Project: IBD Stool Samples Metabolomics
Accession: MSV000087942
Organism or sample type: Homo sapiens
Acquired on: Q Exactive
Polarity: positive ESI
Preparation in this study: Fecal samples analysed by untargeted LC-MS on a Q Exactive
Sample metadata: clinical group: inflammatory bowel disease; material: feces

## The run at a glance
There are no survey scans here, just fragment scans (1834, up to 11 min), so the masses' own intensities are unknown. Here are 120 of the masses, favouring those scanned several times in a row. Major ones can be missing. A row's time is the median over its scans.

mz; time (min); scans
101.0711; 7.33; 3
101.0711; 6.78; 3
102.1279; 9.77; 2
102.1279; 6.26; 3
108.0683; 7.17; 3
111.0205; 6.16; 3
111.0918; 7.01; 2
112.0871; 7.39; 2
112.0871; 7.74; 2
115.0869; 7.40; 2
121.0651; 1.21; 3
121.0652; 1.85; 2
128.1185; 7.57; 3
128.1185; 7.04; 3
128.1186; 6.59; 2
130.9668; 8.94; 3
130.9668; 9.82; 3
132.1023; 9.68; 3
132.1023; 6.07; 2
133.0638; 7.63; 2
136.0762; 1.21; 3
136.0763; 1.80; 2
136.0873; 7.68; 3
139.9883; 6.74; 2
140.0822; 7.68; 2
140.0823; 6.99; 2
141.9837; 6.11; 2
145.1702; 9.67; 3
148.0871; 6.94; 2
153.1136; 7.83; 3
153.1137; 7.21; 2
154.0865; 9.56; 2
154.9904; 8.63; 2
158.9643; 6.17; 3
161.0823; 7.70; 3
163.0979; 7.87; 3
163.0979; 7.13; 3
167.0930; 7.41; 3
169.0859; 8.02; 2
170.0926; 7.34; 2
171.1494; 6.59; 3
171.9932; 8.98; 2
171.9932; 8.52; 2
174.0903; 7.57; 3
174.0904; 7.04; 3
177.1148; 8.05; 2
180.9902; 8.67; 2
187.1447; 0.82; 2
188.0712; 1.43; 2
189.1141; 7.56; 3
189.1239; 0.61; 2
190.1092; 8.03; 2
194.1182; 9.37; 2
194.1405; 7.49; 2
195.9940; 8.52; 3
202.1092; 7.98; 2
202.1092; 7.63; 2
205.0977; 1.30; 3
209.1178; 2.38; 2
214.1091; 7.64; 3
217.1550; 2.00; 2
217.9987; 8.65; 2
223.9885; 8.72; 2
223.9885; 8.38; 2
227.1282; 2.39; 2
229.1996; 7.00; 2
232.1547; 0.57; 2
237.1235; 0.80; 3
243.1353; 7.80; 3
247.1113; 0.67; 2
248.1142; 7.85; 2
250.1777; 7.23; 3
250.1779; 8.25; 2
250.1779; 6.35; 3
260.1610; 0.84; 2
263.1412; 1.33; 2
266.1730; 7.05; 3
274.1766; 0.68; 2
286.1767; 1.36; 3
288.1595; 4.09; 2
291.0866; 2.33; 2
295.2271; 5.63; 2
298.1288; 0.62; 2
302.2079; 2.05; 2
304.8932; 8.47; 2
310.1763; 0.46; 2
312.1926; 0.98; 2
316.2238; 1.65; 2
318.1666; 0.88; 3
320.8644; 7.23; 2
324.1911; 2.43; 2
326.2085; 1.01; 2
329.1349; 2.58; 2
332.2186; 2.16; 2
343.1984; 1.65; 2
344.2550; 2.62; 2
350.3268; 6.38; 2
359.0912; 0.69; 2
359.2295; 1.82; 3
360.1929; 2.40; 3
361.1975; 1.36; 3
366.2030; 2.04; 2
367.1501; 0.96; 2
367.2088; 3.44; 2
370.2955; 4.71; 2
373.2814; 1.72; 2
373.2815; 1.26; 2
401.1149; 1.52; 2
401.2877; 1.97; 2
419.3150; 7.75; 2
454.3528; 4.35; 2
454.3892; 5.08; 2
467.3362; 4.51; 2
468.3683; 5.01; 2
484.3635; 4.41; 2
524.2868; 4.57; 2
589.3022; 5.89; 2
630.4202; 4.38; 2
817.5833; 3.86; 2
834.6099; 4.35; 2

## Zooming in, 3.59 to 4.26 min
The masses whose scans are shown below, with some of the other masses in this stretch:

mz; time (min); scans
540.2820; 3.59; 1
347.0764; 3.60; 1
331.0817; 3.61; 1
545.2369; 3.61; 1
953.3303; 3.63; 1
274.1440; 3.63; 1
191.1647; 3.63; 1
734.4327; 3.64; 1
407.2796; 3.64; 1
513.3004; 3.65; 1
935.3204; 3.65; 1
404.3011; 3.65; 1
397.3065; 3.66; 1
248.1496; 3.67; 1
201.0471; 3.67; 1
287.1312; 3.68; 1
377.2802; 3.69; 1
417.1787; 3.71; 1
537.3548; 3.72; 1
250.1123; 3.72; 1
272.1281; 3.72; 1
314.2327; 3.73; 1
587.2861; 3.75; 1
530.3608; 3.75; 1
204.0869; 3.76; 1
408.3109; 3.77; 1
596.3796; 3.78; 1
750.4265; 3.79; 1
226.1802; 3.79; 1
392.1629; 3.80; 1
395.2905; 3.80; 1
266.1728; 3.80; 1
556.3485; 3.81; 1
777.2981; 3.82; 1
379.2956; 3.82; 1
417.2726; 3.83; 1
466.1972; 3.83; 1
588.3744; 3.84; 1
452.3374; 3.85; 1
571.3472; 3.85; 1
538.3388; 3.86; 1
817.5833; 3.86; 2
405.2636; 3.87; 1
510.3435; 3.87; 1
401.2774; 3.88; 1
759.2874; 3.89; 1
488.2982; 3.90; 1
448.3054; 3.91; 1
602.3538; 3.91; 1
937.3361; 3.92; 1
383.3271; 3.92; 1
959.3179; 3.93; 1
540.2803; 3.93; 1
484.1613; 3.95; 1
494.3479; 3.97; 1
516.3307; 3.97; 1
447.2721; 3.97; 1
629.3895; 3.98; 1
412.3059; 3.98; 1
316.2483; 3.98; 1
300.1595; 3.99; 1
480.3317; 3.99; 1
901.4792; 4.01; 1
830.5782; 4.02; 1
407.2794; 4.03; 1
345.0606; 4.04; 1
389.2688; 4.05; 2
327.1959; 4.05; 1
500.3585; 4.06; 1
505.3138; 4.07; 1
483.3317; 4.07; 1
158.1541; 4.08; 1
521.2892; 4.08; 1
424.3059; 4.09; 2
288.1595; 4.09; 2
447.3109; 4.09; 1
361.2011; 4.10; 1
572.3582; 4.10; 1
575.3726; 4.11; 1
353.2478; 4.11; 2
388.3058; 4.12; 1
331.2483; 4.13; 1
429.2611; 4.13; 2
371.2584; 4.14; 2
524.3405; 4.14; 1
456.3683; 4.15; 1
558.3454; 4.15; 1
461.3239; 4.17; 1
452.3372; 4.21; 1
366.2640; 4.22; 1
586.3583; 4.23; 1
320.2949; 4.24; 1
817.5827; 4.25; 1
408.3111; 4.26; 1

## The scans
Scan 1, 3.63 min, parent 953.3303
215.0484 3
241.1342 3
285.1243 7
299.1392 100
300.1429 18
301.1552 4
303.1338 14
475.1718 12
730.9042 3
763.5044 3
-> Ion C45H53N4O19+, likely [M+H]+ of C45H52N4O19; structure open. (p = 0.71).
Peak assignments:
- 303.1338 C16H19N2O4+
- 299.1392 C17H19N2O3+
- 285.1243 C16H17N2O3+

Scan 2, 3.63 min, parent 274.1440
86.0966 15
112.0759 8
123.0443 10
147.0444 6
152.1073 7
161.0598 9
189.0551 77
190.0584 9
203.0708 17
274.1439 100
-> Tentatively O=C(C=CC=Cc1ccc(O)c(O)c1)N1CCCCC1 (C16H19NO3, [M+H]+). (p = 0.66).
Peak assignments:
- 274.1439 precursor
- 203.0708 C12H11O3+ (C4H9N lost)
- 189.0551 C11H9O3+ (C5H11N lost)
- 161.0598 C10H9O2+
- 152.1073 C9H14NO+
- 147.0444 C9H7O2+
- 123.0443 C7H7O2+
- 112.0759 C6H10NO+
- 86.0966 C5H12N+
Ranked candidates for C16H19NO3 [M+H]+:
- 0.66 O=C(C=CC=Cc1ccc(O)c(O)c1)N1CCCCC1
- 0.34 other

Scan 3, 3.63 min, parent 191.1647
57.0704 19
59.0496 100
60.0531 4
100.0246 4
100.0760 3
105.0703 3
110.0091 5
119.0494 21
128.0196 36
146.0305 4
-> Ion C10H23O3+, likely [M+H]+ of C10H22O3; structure open. (p = 0.90). Class: Organooxygen compounds.
Peak assignments:
- 59.0496 C3H7O+
- 57.0704 C4H9+
Ranked candidates for C10H22O3 [M+H]+:
- 0.27 1-(1-butoxypropan-2-yloxy)propan-2-ol, CCCCOCC(C)OCC(C)O
- 0.05 2-(2-butoxypropoxy)propan-1-ol, CCCCOC(C)COC(C)CO
- 0.03 3-(3-butoxypropoxy)propan-1-ol, CCCCOCCCOCCCO (in silico)
- 0.03 1-(2-butoxypropoxy)propan-2-ol, CCCCOC(C)COCC(C)O
- 0.62 other

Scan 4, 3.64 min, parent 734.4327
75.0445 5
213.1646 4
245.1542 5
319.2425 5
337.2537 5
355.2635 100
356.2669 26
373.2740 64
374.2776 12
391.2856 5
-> Ion C36H64NO14+, likely [M+NH4]+ of C36H60O14; structure open. (p = 0.78). Class: Steroids and steroid derivatives.
Peak assignments:
- 391.2856 C24H39O4+
- 373.2740 C24H37O3+
- 355.2635 C24H35O2+
- 337.2537 C24H33O+
- 319.2425 C24H31+
- 245.1542 C16H21O2+
- 213.1646 C16H21+
- 75.0445 C3H7O2+

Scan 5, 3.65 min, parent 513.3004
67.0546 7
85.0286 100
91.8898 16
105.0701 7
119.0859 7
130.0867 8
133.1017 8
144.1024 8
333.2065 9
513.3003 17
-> Fragments with one fitting formula: 144.1024 C7H14NO2+, 133.1017 C10H13+, 130.0867 C6H12NO2+, 119.0859 C9H11+, 105.0701 C8H9+, 85.0286 C4H5O2+, 67.0546 C5H7+. Candidate ion formulas, none certain: C26H45N2O6S+, score 0.27. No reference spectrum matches.

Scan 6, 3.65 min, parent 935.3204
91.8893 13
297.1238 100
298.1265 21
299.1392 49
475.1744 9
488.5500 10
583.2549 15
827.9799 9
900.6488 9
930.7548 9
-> Ion C45H51N4O18+, likely [M+H]+ of C45H50N4O18; structure open. (p = 0.79). Class: Tetrapyrroles and derivatives. A better scan would help confirm this.
Peak assignments:
- 299.1392 C17H19N2O3+
- 297.1238 C17H17N2O3+

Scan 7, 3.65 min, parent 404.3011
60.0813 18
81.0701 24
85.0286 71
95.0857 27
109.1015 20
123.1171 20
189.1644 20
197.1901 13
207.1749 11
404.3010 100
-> Lipid: CAR 14:0;O2 (C21H41NO6, [M+H]+). Only the carbons, unsaturation and extra oxygens of the chain are known.
Peak assignments:
- 404.3010 precursor
- 207.1749 C14H23O+
- 197.1901 C13H25O+
- 189.1644 C14H21+
- 123.1171 C9H15+
- 109.1015 C8H13+
- 95.0857 C7H11+
- 85.0286 C4H5O2+
- 81.0701 C6H9+
- 60.0813 C3H10N+

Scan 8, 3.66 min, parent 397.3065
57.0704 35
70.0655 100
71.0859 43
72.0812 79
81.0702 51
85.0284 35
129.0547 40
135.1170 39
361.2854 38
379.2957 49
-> Composition C22H41N2O4+; not identified further. (p = 0.90).
Peak assignments:
- 379.2957 C22H39N2O3+ (H2O lost)
- 361.2854 C22H37N2O2+ (2 H2O lost)
- 135.1170 C10H15+
- 129.0547 C6H9O3+
- 85.0284 C4H5O2+
- 81.0702 C6H9+
- 72.0812 C4H10N+
- 71.0859 C5H11+
- 70.0655 C4H8N+
- 57.0704 C4H9+

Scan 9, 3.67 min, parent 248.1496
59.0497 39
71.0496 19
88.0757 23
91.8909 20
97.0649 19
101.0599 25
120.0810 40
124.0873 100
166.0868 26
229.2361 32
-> Best ion formula, uncertain: C12H26NS2+. The call may need more than this one scan.

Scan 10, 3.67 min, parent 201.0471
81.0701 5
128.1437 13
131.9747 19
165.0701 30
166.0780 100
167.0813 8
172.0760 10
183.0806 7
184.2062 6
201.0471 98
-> Composition C13H10Cl+; not identified further. A better scan would help confirm this. (p = 0.92).
Peak assignments:
- 201.0471 precursor
- 166.0780 C13H10+•
- 165.0701 C13H9+ (HCl lost)

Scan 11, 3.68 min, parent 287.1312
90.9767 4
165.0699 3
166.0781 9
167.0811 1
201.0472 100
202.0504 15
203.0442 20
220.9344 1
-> C17H19ClN2, seen as [M+H]+; assigned to 1-[(4-Chlorophenyl)phenylmethyl]piperazine, Clc1ccc(C(c2ccccc2)N2CCNCC2)cc1. (p = 0.97). Class: Benzene and substituted derivatives.
Peak assignments:
- 201.0472 C13H10Cl+ (piece *C(c1ccccc1)c1ccc(Cl)cc1)
Ranked candidates for C17H19ClN2 [M+H]+:
- 0.97 1-[(4-Chlorophenyl)phenylmethyl]piperazine, Clc1ccc(C(c2ccccc2)N2CCNCC2)cc1
- 0.03 other

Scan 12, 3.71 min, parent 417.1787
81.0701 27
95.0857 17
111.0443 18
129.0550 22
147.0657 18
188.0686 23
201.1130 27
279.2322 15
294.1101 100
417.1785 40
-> Best ion formula, uncertain: C23H26N2NaO4+. (p = 0.67).
Peak assignments:
- 417.1785 precursor
- 294.1101 C16H17NNaO3+
- 201.1130 C10H17O4+
- 188.0686 C9H11NNaO2+
- 147.0657 C6H11O4+
- 129.0550 C6H9O3+
- 111.0443 C6H7O2+
- 95.0857 C7H11+
- 81.0701 C6H9+

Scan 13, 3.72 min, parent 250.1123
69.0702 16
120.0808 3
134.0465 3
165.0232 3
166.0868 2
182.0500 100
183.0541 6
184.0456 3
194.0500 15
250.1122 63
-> Tentatively N-(3-methylbut-2-enyl)-2-methylsulfanyl-7H-purin-6-amine, CSc1nc(NCC=C(C)C)c2[nH]cnc2n1 (C11H15N5S, [M+H]+). (p = 0.62).
Peak assignments:
- 250.1122 precursor
- 194.0500 C7H8N5S+ (C4H8 lost)
- 182.0500 C6H8N5S+ (C5H8 lost)
- 69.0702 C5H9+
Ranked candidates for C11H15N5S [M+H]+:
- 0.62 N-(3-methylbut-2-enyl)-2-methylsulfanyl-7H-purin-6-amine, CSc1nc(NCC=C(C)C)c2[nH]cnc2n1
- 0.38 other

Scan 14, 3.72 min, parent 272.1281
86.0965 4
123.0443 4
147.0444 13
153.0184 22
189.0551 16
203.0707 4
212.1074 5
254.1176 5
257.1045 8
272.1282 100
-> Composition C16H18NO3+; not identified further. (p = 0.99).
Peak assignments:
- 272.1282 precursor
- 257.1045 C15H15NO3+•
- 254.1176 C16H16NO2+ (H2O lost)
- 212.1074 C14H14NO+ (C2H4O2 lost)
- 203.0707 C12H11O3+ (C4H7N lost)
- 189.0551 C11H9O3+ (C5H9N lost)
- 147.0444 C9H7O2+
- 123.0443 C7H7O2+
- 86.0965 C5H12N+

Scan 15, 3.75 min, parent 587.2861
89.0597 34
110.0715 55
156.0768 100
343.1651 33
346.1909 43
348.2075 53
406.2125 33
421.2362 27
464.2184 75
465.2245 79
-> Ion C33H39N4O6+, likely [M+H]+ of C33H38N4O6; structure open. (p = 0.87). Class: Tetrapyrroles and derivatives. A better scan would help confirm this.
Peak assignments:
- 464.2184 C26H30N3O5+
- 406.2125 C24H28N3O3+
- 348.2075 C22H26N3O+
- 346.1909 C22H24N3O+
- 343.1651 C19H23N2O4+
- 156.0768 C6H10N3O2+
- 110.0715 C5H8N3+
Ranked candidates for C33H38N4O6 [M+H]+:
- 0.29 C=CC1=C(C)C(Cc2[nH]c(C=c3[nH]c(=CC4=NC(=O)C(C)C4=CC)c(C)c3CCC(=O)O)c(CCC(=O)O)c2C)NC1=O
- 0.71 other

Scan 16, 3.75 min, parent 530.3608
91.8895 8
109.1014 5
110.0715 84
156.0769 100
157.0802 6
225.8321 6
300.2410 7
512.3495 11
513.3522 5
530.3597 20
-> [M+H]+ of C30H47N3O5; probably His-CDCA, CC(CCC(=O)NC(Cc1cnc[nH]1)C(=O)O)C1CCC2C3C(O)CC4CC(O)CCC4(C)C3CCC12C or a near isomer. (p = 0.79). Class: Steroids and steroid derivatives.
Peak assignments:
- 530.3597 precursor
- 512.3495 C30H46N3O4+ (H2O lost)
- 156.0769 C6H10N3O2+
- 110.0715 C5H8N3+
- 109.1014 C8H13+

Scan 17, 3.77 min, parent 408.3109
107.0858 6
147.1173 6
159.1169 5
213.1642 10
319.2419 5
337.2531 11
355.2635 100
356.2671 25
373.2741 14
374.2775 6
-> [M+NH4]+ of C24H38O4; a weak lead is 7alpha-hydroxy-3-oxo-5beta-cholan-24-oate, CC(CCC(=O)O)C1CCC2C3C(O)CC4CC(=O)CCC4(C)C3CCC12C or something close to it. (p = 0.67). Class: Steroids and steroid derivatives.
Peak assignments:
- 373.2741 C24H37O3+ (H2O + NH3 lost)
- 355.2635 C24H35O2+ (2 H2O + NH3 lost)
- 337.2531 C24H33O+
- 319.2419 C24H31+
- 213.1642 C16H21+
- 159.1169 C12H15+
- 147.1173 C11H15+
- 107.0858 C8H11+

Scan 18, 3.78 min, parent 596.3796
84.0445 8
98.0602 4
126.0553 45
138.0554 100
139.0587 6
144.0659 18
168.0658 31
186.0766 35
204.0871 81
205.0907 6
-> [M+H]+ of C32H53NO9; a weak lead is CC(=O)NC1C(OC2CC3C4CCC(C(C)CCC(=O)O)C4(C)CCC3C3(C)CCC(O)CC23)OC(CO)C(O)C1O or something close to it. (p = 0.52). Class: Steroids and steroid derivatives.
Peak assignments:
- 204.0871 C8H14NO5+
- 186.0766 C8H12NO4+
- 168.0658 C8H10NO3+
- 144.0659 C6H10NO3+
- 138.0554 C7H8NO2+
- 126.0553 C6H8NO2+
- 98.0602 C5H8NO+
- 84.0445 C4H6NO+
Ranked candidates for C32H53NO9 [M+H]+:
- 0.11 CC(=O)NC1C(OC2CC3C4CCC(C(C)CCC(=O)O)C4(C)CCC3C3(C)CCC(O)CC23)OC(CO)C(O)C1O
- 0.08 CC(=O)NC1C(OC2CCC3(C)C(C2)CC(O)C2C3CCC3(C)C(C(C)CCC(=O)O)CCC23)OC(CO)C(O)C1O
- 0.05 CC(=O)NC1C(OC2CC3CC(O)CCC3(C)C3CCC4(C)C(C(C)CCC(=O)O)CCC4C23)OC(CO)C(O)C1O
- 0.05 CC(=O)NC1C(OC2CCC3(C)C(CCC4C3CC(O)C3(C)C(C(C)CCC(=O)O)CCC43)C2)OC(CO)C(O)C1O
- 0.04 CC(=O)NC1C(OC2CCC3(C)C(C2)C(O)CC2C4CCC(C(C)CCC(=O)O)C4(C)CCC23)OC(CO)C(O)C1O
- 0.67 other

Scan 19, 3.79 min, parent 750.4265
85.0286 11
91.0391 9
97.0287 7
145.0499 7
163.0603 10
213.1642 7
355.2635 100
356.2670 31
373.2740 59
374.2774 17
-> Ion C36H64NO15+, likely [M+NH4]+ of C36H60O15; structure open. (p = 0.96). Class: Steroids and steroid derivatives.
Peak assignments:
- 373.2740 C24H37O3+
- 355.2635 C24H35O2+
- 213.1642 C16H21+
- 163.0603 C6H11O5+
- 145.0499 C6H9O4+
- 97.0287 C5H5O2+
- 91.0391 C3H7O3+
- 85.0286 C4H5O2+

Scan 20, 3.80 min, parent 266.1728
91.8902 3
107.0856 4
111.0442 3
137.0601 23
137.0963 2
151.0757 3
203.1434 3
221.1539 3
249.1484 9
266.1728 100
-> Formula: undetermined. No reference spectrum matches.

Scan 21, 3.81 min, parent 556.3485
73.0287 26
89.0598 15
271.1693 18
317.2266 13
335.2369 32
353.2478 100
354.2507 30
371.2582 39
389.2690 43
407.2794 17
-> Best ion formula, uncertain: C29H50NO9+. This ion alone may not settle the call. Some main peaks are unassigned, so the spectrum may be mixed.

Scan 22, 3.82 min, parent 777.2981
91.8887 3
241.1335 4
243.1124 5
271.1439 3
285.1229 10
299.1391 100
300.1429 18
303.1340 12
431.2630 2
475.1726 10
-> Ion C39H45N4O13+, likely [M+H]+ of C39H44N4O13; structure open. (p = 0.76). Class: Tetrapyrroles and derivatives.
Peak assignments:
- 475.1726 C23H27N2O9+
- 303.1340 C16H19N2O4+
- 299.1391 C17H19N2O3+
- 285.1229 C16H17N2O3+
- 243.1124 C14H15N2O2+

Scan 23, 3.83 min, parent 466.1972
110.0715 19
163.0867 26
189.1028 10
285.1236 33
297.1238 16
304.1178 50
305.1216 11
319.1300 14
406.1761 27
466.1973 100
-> Ion C25H28N3O6+, likely [M+H]+ of C25H27N3O6; structure open. (p = 0.93). Class: Tetrapyrroles and derivatives.
Peak assignments:
- 466.1973 precursor
- 406.1761 C23H24N3O4+ (C2H4O2 lost)
- 319.1300 C16H19N2O5+
- 304.1178 C16H18NO5+
- 297.1238 C17H17N2O3+
- 285.1236 C16H17N2O3+
- 189.1028 C11H13N2O+
- 163.0867 C9H11N2O+
- 110.0715 C5H8N3+
Ranked candidates for C25H27N3O6 [M+H]+:
- 0.29 Uroerythrin, C=CC1=C(C)C(=O)N=C1C=c1[nH]c(=Cc2[nH]c(O)c(C)c2CCC(=O)O)c(CCC(=O)O)c1C
- 0.25 C=CC1=C(C)C(=Cc2[nH]c(C=C3NC(=O)C(C)=C3CCC(=O)O)c(CCC(=O)O)c2C)NC1=O
- 0.46 other

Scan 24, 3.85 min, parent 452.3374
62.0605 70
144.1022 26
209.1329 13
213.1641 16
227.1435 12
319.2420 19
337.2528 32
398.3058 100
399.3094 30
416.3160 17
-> Ion C26H46NO5+, likely [M+H]+ of C26H45NO5; structure open. (p = 0.97).
Peak assignments:
- 416.3160 C26H42NO3+ (2 H2O lost)
- 398.3058 C26H40NO2+ (3 H2O lost)
- 337.2528 C24H33O+
- 319.2420 C24H31+
- 227.1435 C16H19O+
- 213.1641 C16H21+
- 209.1329 C16H17+
- 144.1022 C7H14NO2+
- 62.0605 C2H8NO+

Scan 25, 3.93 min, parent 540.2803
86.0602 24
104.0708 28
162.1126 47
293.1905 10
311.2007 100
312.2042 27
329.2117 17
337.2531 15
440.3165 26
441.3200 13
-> Best ion formula, uncertain: C27H42NO10+. (p = 0.54).
Peak assignments:
- 337.2531 C24H33O+
- 329.2117 C21H29O3+
- 311.2007 C21H27O2+
- 293.1905 C21H25O+
- 162.1126 C7H16NO3+

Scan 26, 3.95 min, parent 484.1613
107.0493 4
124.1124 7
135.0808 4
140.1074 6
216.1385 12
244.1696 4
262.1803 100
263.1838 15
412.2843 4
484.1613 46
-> [M]+ of Aclidinium (C26H30NO4S2); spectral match. O=C(OC1C[N+]2(CCCOc3ccccc3)CCC1CC2)C(O)(c1cccs1)c1cccs1. (Organoheterocyclic compounds > Quinuclidines).
Peak assignments:
- 484.1613 precursor
- 262.1803 C16H24NO2+
- 244.1696 C16H22NO+
- 216.1385 C14H18NO+
- 140.1074 C8H14NO+
- 135.0808 C9H11O+ (piece *CCCOc1ccccc1)
- 124.1124 C8H14N+
- 107.0493 C7H7O+ (piece *COc1ccccc1)

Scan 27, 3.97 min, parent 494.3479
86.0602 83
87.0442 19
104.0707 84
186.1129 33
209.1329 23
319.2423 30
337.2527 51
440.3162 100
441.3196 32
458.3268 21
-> Ion C28H48NO6+, likely [M+H]+ of C28H47NO6; structure open. (p = 0.95). Class: Steroids and steroid derivatives.
Peak assignments:
- 458.3268 C28H44NO4+ (2 H2O lost)
- 440.3162 C28H42NO3+ (3 H2O lost)
- 209.1329 C16H17+
- 186.1129 C9H16NO3+
- 104.0707 C4H10NO2+
- 87.0442 C4H7O2+
- 86.0602 C4H8NO+

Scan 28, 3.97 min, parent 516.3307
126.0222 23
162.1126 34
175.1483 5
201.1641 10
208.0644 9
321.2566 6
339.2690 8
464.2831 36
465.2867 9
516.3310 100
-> Appears at about the same time as scan 27, and together they fit one molecule, C28H47NO6, as [M+H]+ there and [M+Na]+ here. So this ion is probably C28H47NNaO6+.
Peak assignments:
- 516.3310 precursor
- 339.2690 C24H35O+
- 201.1641 C15H21+
- 175.1483 C13H19+
- 162.1126 C7H16NO3+

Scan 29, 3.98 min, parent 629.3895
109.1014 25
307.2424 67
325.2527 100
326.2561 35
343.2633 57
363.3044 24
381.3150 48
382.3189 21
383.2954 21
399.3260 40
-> Ion C33H57O11+, likely [M+H]+ of C33H56O11; structure open. A better scan would help confirm this. (p = 0.88).
Peak assignments:
- 399.3260 C27H43O2+
- 343.2633 C23H35O2+
- 325.2527 C23H33O+
- 307.2424 C23H31+
- 109.1014 C8H13+

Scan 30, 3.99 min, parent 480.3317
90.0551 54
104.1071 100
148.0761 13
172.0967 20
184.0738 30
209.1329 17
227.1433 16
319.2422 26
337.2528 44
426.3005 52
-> Ion C27H46NO6+; neutral C27H45NO6, RDBE 6; structure open.
Peak assignments:
- 426.3005 C27H40NO3+ (3 H2O lost)
- 337.2528 C24H33O+
- 319.2422 C24H31+
- 227.1433 C16H19O+
- 209.1329 C16H17+
- 172.0967 C8H14NO3+
- 148.0761 C9H10NO+
- 104.1071 C5H14NO+
- 90.0551 C3H8NO2+

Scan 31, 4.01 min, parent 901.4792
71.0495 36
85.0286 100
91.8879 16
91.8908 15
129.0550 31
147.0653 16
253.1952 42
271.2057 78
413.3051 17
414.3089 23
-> [M+H]+ of C45H72O18; a weak lead is CC1OC(OC2C(OC3CCC4(C)C(=CCC5C4CCC4(C)C5CC5OC6(CCC(CO)CO6)C(C)C54)C3)OC(CO)C(OC3OC(CO)C(O)C(O)C3O)C2O)C(O)C(O)C1O or something close to it. (p = 0.52). Class: Steroids and steroid derivatives.
Peak assignments:
- 413.3051 C27H41O3+
- 271.2057 C19H27O+
- 253.1952 C19H25+
- 147.0653 C6H11O4+
- 129.0550 C6H9O3+
- 85.0286 C4H5O2+
- 71.0495 C4H7O+

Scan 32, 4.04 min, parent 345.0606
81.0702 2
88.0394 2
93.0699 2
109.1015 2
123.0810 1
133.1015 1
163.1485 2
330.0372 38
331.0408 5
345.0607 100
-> Ion C17H13O8+, likely [M+H]+ of C17H12O8; structure open. (p = 0.92).
Peak assignments:
- 345.0607 precursor
- 330.0372 C16H10O8+•

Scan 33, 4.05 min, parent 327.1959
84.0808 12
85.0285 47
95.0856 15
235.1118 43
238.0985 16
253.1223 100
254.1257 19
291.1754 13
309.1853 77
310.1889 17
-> Level 4: C21H27O3+.
Peak assignments:
- 309.1853 C21H25O2+ (H2O lost)
- 291.1754 C21H23O+ (2 H2O lost)
- 253.1223 C17H17O2+ (C4H10O lost)
- 238.0985 C16H14O2+•
- 95.0856 C7H11+
- 85.0285 C4H5O2+

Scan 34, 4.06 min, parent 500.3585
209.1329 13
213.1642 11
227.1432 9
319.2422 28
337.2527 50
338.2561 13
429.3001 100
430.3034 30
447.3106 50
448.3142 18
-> Ion C27H50NO7+, likely [M+NH4]+ of C27H46O7; structure open. (p = 0.96). Class: Steroids and steroid derivatives.
Peak assignments:
- 447.3106 C27H43O5+ (2 H2O + NH3 lost)
- 429.3001 C27H41O4+
- 337.2527 C24H33O+
- 227.1432 C16H19O+
- 213.1642 C16H21+
- 209.1329 C16H17+
Ranked candidates for C27H46O7 [M+NH4]+:
- 0.09 CC(CCC(=O)OCC(O)CO)C1CCC2C3C(O)CC4CC(O)CCC4(C)C3CC(O)C12C (in silico)
- 0.03 CC(CCC(=O)OC(CO)CO)C1CCC2C3C(O)CC4CC(O)CCC4(C)C3CC(O)C12C (in silico)
- 0.88 other

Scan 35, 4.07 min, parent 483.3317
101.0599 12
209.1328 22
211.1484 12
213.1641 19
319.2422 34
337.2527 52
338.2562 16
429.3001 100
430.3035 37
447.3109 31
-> Elutes with scan 34, and together they fit one molecule, C27H46O7, as [M+NH4]+ there and [M+H]+ here. So this ion is probably C27H47O7+.
Peak assignments:
- 447.3109 C27H43O5+ (2 H2O lost)
- 429.3001 C27H41O4+ (3 H2O lost)
- 337.2527 C24H33O+
- 319.2422 C24H31+
- 213.1641 C16H21+
- 211.1484 C16H19+
- 209.1328 C16H17+
- 101.0599 C5H9O2+
Ranked candidates for C27H46O7 [M+H]+:
- 0.15 CC(CCC(=O)OCC(O)CO)C1CCC2C3C(O)CC4CC(O)CCC4(C)C3CC(O)C12C (in silico)
- 0.05 CC(CCC(=O)OC(CO)CO)C1CCC2C3C(O)CC4CC(O)CCC4(C)C3CC(O)C12C (in silico)
- 0.80 other

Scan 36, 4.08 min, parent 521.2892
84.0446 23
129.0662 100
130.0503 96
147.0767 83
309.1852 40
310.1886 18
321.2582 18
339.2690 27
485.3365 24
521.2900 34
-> Elutes with scan 34, and the two masses fit one molecule, C27H46O7, as [M+NH4]+ there and [M+K]+ here. From this scan alone: Fragments with one fitting formula: 147.0767 C5H11N2O3+, 130.0503 C5H8NO3+, 129.0662 C5H9N2O2+, 84.0446 C4H6NO+. Formula: undetermined. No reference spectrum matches.

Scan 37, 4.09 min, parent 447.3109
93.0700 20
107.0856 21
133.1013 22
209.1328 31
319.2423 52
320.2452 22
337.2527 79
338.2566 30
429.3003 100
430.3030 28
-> Comes out with scan 34, and together they fit one molecule, C27H46O7, as [M+NH4]+ there and [M+H-2H2O]+ here. So this ion is probably C27H43O5+.
Peak assignments:
- 429.3003 C27H41O4+ (H2O lost)
- 337.2527 C24H33O+
- 319.2423 C24H31+
- 209.1328 C16H17+
- 133.1013 C10H13+
- 107.0856 C8H11+
- 93.0700 C7H9+

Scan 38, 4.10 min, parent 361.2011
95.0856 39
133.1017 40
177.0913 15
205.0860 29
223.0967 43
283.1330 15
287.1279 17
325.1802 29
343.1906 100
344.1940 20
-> Composition C21H29O5+; not identified further. (p = 1.00).
Peak assignments:
- 343.1906 C21H27O4+ (H2O lost)
- 325.1802 C21H25O3+ (2 H2O lost)
- 287.1279 C17H19O4+ (C4H10O lost)
- 283.1330 C18H19O3+
- 223.0967 C12H15O4+
- 205.0860 C12H13O3+
- 177.0913 C11H13O2+
- 133.1017 C10H13+
- 95.0856 C7H11+

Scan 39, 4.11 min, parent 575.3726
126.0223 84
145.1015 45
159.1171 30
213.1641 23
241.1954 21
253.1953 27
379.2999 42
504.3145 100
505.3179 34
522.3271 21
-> [M+NH4]+ of C29H51NO7S; a weak lead is CC(CCCC(C)C1CCC2C3C(O)CC4CC(O)CCC4(C)C3CC(O)C12C)C(=O)NCCS(=O)(=O)O or something close to it. (p = 0.52). Class: Steroids and steroid derivatives.
Peak assignments:
- 522.3271 C29H48NO5S+ (2 H2O + NH3 lost)
- 504.3145 C29H46NO4S+
- 253.1953 C19H25+
- 241.1954 C18H25+
- 213.1641 C16H21+
- 159.1171 C12H15+
- 145.1015 C11H13+
- 126.0223 C2H8NO3S+
Ranked candidates for C29H51NO7S [M+NH4]+:
- 0.25 CC(CCCC(C)C1CCC2C3C(O)CC4CC(O)CCC4(C)C3CC(O)C12C)C(=O)NCCS(=O)(=O)O
- 0.75 other

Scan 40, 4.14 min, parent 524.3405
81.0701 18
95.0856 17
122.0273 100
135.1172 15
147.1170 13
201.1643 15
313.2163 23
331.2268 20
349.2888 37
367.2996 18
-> Ion C29H50NO5S+, likely [M+H]+ of C29H49NO5S; structure open. (p = 0.76).
Peak assignments:
- 367.2996 C26H39O+
- 349.2888 C26H37+
- 331.2268 C21H31O3+
- 313.2163 C21H29O2+
- 201.1643 C15H21+
- 147.1170 C11H15+
- 135.1172 C10H15+
- 122.0273 C3H8NO2S+
- 95.0856 C7H11+
- 81.0701 C6H9+

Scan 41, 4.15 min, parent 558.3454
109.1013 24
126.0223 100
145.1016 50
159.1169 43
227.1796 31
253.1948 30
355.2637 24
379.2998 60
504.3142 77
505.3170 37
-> Comes out with scan 39, and together they fit one molecule, C29H51NO7S, as [M+NH4]+ there and [M+H]+ here. That would make the ion C29H52NO7S+.
Peak assignments:
- 504.3142 C29H46NO4S+ (3 H2O lost)
- 379.2998 C27H39O+
- 253.1948 C19H25+
- 227.1796 C17H23+
- 159.1169 C12H15+
- 145.1016 C11H13+
- 126.0223 C2H8NO3S+
- 109.1013 C8H13+

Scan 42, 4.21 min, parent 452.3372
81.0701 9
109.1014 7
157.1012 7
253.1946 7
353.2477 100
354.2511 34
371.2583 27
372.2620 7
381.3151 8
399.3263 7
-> Composition C26H46NO5+; not identified further. (p = 0.99). Class: Steroids and steroid derivatives.
Peak assignments:
- 371.2583 C24H35O3+
- 353.2477 C24H33O2+
- 157.1012 C12H13+
- 109.1014 C8H13+
- 81.0701 C6H9+

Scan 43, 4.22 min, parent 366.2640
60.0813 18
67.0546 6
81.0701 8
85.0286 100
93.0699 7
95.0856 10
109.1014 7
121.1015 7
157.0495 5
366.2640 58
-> Composition C21H36NO4+; not identified further. (p = 1.00).
Peak assignments:
- 366.2640 precursor
- 157.0495 C7H9O4+
- 121.1015 C9H13+
- 109.1014 C8H13+
- 95.0856 C7H11+
- 93.0699 C7H9+
- 85.0286 C4H5O2+
- 81.0701 C6H9+
- 67.0546 C5H7+
- 60.0813 C3H10N+

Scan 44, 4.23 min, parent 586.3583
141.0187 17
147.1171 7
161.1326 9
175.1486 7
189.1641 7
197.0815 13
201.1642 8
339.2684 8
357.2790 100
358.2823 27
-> Ion C30H52NO10+, likely [M+NH4]+ of C30H48O10; structure open. (p = 0.98). Class: Steroids and steroid derivatives.
Peak assignments:
- 357.2790 C24H37O2+
- 201.1642 C15H21+
- 197.0815 C10H13O4+
- 189.1641 C14H21+
- 175.1486 C13H19+
- 161.1326 C12H17+
- 147.1171 C11H15+
- 141.0187 C6H5O4+
Ranked candidates for C30H48O10 [M+NH4]+:
- 0.14 CC(CCC(=O)O)C1CCC2C3C(O)CC4CC(OC5OC(C(=O)O)C(O)C(O)C5O)CCC4(C)C3CCC12C
- 0.11 chenodeoxycholoyl-24-O-(beta-glucuronate), CC(CCC(=O)OC1OC(C(=O)O)C(O)C(O)C1O)C1CCC2C3C(O)CC4CC(O)CCC4(C)C3CCC12C
- 0.06 hyodeoxycholate 6-O-(beta-glucuronate), CC(CCC(=O)O)C1CCC2C3CC(OC4OC(C(=O)O)C(O)C(O)C4O)C4CC(O)CCC4(C)C3CCC12C
- 0.05 deoxycholic acid 3-glucuronide, CC(CCC(=O)O)C1CCC2C3CCC4CC(OC5OC(C(=O)O)C(O)C(O)C5O)CCC4(C)C3CC(O)C12C
- 0.64 other

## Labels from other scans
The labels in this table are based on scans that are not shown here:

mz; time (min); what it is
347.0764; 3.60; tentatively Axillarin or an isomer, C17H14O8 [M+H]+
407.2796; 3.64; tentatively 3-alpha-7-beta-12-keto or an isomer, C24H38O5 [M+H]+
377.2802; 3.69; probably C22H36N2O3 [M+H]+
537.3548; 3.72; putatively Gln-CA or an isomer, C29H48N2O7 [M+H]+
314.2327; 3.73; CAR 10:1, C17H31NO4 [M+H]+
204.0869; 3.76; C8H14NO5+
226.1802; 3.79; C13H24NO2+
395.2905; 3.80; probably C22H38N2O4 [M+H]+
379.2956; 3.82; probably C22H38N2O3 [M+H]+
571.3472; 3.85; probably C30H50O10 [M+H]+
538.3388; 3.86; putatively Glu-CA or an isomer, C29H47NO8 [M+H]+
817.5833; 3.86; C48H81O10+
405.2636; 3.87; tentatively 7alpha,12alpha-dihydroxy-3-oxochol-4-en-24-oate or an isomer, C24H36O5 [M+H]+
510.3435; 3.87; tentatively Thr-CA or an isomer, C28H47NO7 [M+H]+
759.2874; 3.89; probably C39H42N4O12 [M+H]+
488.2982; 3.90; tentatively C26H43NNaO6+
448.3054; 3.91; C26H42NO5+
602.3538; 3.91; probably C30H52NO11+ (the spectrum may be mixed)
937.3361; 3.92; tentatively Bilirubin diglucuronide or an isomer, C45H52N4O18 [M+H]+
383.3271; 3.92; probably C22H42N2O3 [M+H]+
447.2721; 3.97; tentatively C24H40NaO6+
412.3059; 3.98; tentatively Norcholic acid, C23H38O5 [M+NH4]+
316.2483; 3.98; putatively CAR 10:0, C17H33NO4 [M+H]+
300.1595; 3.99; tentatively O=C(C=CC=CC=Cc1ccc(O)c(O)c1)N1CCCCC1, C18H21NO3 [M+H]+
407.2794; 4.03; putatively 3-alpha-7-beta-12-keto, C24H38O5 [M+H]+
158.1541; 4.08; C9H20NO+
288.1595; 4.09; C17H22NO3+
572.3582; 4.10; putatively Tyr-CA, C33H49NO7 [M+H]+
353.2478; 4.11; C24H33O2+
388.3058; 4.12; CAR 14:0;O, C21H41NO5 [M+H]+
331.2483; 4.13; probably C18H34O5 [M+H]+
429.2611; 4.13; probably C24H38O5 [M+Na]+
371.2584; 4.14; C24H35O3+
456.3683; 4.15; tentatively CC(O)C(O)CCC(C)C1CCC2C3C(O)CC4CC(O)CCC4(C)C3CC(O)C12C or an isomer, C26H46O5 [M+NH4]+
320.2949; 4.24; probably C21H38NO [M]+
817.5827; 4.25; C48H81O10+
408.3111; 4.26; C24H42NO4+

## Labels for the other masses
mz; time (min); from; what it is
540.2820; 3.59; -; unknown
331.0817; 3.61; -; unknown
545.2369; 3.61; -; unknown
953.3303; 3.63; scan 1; probably C45H52N4O19 [M+H]+
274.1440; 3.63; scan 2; tentatively O=C(C=CC=Cc1ccc(O)c(O)c1)N1CCCCC1, C16H19NO3 [M+H]+
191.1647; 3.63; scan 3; probably C10H22O3 [M+H]+
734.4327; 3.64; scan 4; probably C36H60O14 [M+NH4]+
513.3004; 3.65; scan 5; unknown
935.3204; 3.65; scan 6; probably C45H50N4O18 [M+H]+
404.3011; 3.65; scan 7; CAR 14:0;O2, C21H41NO6 [M+H]+
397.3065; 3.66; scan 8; C22H41N2O4+
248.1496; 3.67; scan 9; tentatively C12H26NS2+
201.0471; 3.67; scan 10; probably C13H10Cl+
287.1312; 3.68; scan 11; 1-[(4-Chlorophenyl)phenylmethyl]piperazine, C17H19ClN2 [M+H]+
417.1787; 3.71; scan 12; tentatively C23H26N2NaO4+
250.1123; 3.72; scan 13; tentatively N-(3-methylbut-2-enyl)-2-methylsulfanyl-7H-purin-6-amine, C11H15N5S [M+H]+
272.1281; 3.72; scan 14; C16H18NO3+
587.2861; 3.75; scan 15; probably C33H38N4O6 [M+H]+
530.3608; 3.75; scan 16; likely His-CDCA or an isomer, C30H47N3O5 [M+H]+
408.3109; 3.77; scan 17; tentatively 7alpha-hydroxy-3-oxo-5beta-cholan-24-oate or an isomer, C24H38O4 [M+NH4]+
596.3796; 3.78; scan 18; tentatively CC(=O)NC1C(OC2CC3C4CCC(C(C)CCC(=O)O)C4(C)CCC3C3(C)CCC(O)CC23)OC(CO)C(O)C1O or an isomer, C32H53NO9 [M+H]+
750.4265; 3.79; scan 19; probably C36H60O15 [M+NH4]+
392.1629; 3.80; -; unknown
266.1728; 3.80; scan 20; unknown
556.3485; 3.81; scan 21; tentatively C29H50NO9+ (the spectrum may be mixed)
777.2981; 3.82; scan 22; probably C39H44N4O13 [M+H]+
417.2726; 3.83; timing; probably [M+Na]+ of the molecule that gives 395.2905 (C22H38N2O4)
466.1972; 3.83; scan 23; probably C25H27N3O6 [M+H]+
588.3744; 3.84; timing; probably [M+NH4]+ of the molecule that gives 571.3472 (C30H50O10)
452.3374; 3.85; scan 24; probably C26H45NO5 [M+H]+
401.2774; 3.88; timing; probably [M+Na]+ of the molecule that gives 379.2956 (C22H38N2O3)
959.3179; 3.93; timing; probably [M+Na]+ of the molecule that gives 937.3361 (tentatively Bilirubin diglucuronide or an isomer)
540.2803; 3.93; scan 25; tentatively C27H42NO10+
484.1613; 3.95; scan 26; putatively Aclidinium, C26H30NO4S2 [M]+
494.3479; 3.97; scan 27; probably C28H47NO6 [M+H]+
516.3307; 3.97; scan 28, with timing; probably [M+Na]+ of the molecule that gives 494.3479 (C28H47NO6)
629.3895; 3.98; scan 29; probably C33H56O11 [M+H]+
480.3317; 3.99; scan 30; C27H46NO6+
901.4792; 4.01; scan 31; tentatively CC1OC(OC2C(OC3CCC4(C)C(=CCC5C4CCC4(C)C5CC5OC6(CCC(CO)CO6)C(C)C54)C3)OC(CO)C(OC3OC(CO)C(O)C(O)C3O)C2O)C(O)C(O)C1O or an isomer, C45H72O18 [M+H]+
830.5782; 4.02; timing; probably [2M+NH4]+ of the molecule that gives 407.2794 (putatively 3-alpha-7-beta-12-keto)
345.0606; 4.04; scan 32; probably C17H12O8 [M+H]+
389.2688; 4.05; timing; probably [M+H-H2O]+ of the molecule that gives 407.2794 (putatively 3-alpha-7-beta-12-keto)
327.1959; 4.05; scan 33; C21H27O3+
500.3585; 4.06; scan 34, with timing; probably [M+NH4]+ of the molecule that gives 483.3317 (C27H46O7)
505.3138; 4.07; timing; probably [M+Na]+ of the molecule that gives 483.3317 (C27H46O7)
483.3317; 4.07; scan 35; probably C27H46O7 [M+H]+
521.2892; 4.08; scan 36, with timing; probably [M+K]+ of the molecule that gives 483.3317 (C27H46O7)
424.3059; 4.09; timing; probably [M+NH4]+ of the molecule that gives 407.2794 (putatively 3-alpha-7-beta-12-keto)
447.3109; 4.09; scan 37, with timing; probably [M+H-2H2O]+ of the molecule that gives 483.3317 (C27H46O7)
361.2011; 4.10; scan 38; C21H29O5+
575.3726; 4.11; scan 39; tentatively CC(CCCC(C)C1CCC2C3C(O)CC4CC(O)CCC4(C)C3CC(O)C12C)C(=O)NCCS(=O)(=O)O or an isomer, C29H51NO7S [M+NH4]+
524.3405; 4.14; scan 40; probably C29H49NO5S [M+H]+
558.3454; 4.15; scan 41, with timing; probably [M+H]+ of the molecule that gives 575.3726 (C29H51NO7S)
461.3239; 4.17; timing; probably [M+Na]+ of the molecule that gives 456.3683 (C26H46O5)
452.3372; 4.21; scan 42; C26H46NO5+
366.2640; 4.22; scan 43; C21H36NO4+
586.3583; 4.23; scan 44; probably C30H48O10 [M+NH4]+

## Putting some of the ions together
- At 3.80 min, 2 masses probably come from one molecule, C22H38N2O4: 395.2905 [M+H]+ and 417.2726 [M+Na]+.
- At 3.82 min, 2 masses probably come from one molecule, C22H38N2O3: 379.2956 [M+H]+ and 401.2774 [M+Na]+.
- At 3.85 min, 2 masses probably come from one molecule, C30H50O10: 571.3472 [M+H]+ and 588.3744 [M+NH4]+.
- At 3.92 min, 2 masses probably come from one molecule, tentatively Bilirubin diglucuronide or an isomer (C45H52N4O18): 937.3361 [M+H]+ and 959.3179 [M+Na]+.
- At 3.97 min, 2 masses probably come from one molecule, C28H47NO6: 494.3479 [M+H]+ and 516.3307 [M+Na]+.
- At 4.03 min, 4 masses probably come from one molecule, putatively 3-alpha-7-beta-12-keto (C24H38O5): 407.2794 [M+H]+, 424.3059 [M+NH4]+, 389.2688 [M+H-H2O]+ and 830.5782 [2M+NH4]+.
- At 4.07 min, 5 masses probably come from one molecule, C27H46O7: 483.3317 [M+H]+, 505.3138 [M+Na]+, 500.3585 [M+NH4]+, 521.2892 [M+K]+ and 447.3109 [M+H-2H2O]+.
- At 4.11 min, 2 masses probably come from one molecule, tentatively CC(CCCC(C)C1CCC2C3C(O)CC4CC(O)CCC4(C)C3CC(O)C12C)C(=O)NCCS(=O)(=O)O or an isomer (C29H51NO7S): 575.3726 [M+NH4]+ and 558.3454 [M+H]+.
- At 4.15 min, 2 masses probably come from one molecule, tentatively CC(O)C(O)CCC(C)C1CCC2C3C(O)CC4CC(O)CCC4(C)C3CC(O)C12C or an isomer (C26H46O5): 456.3683 [M+NH4]+ and 461.3239 [M+Na]+.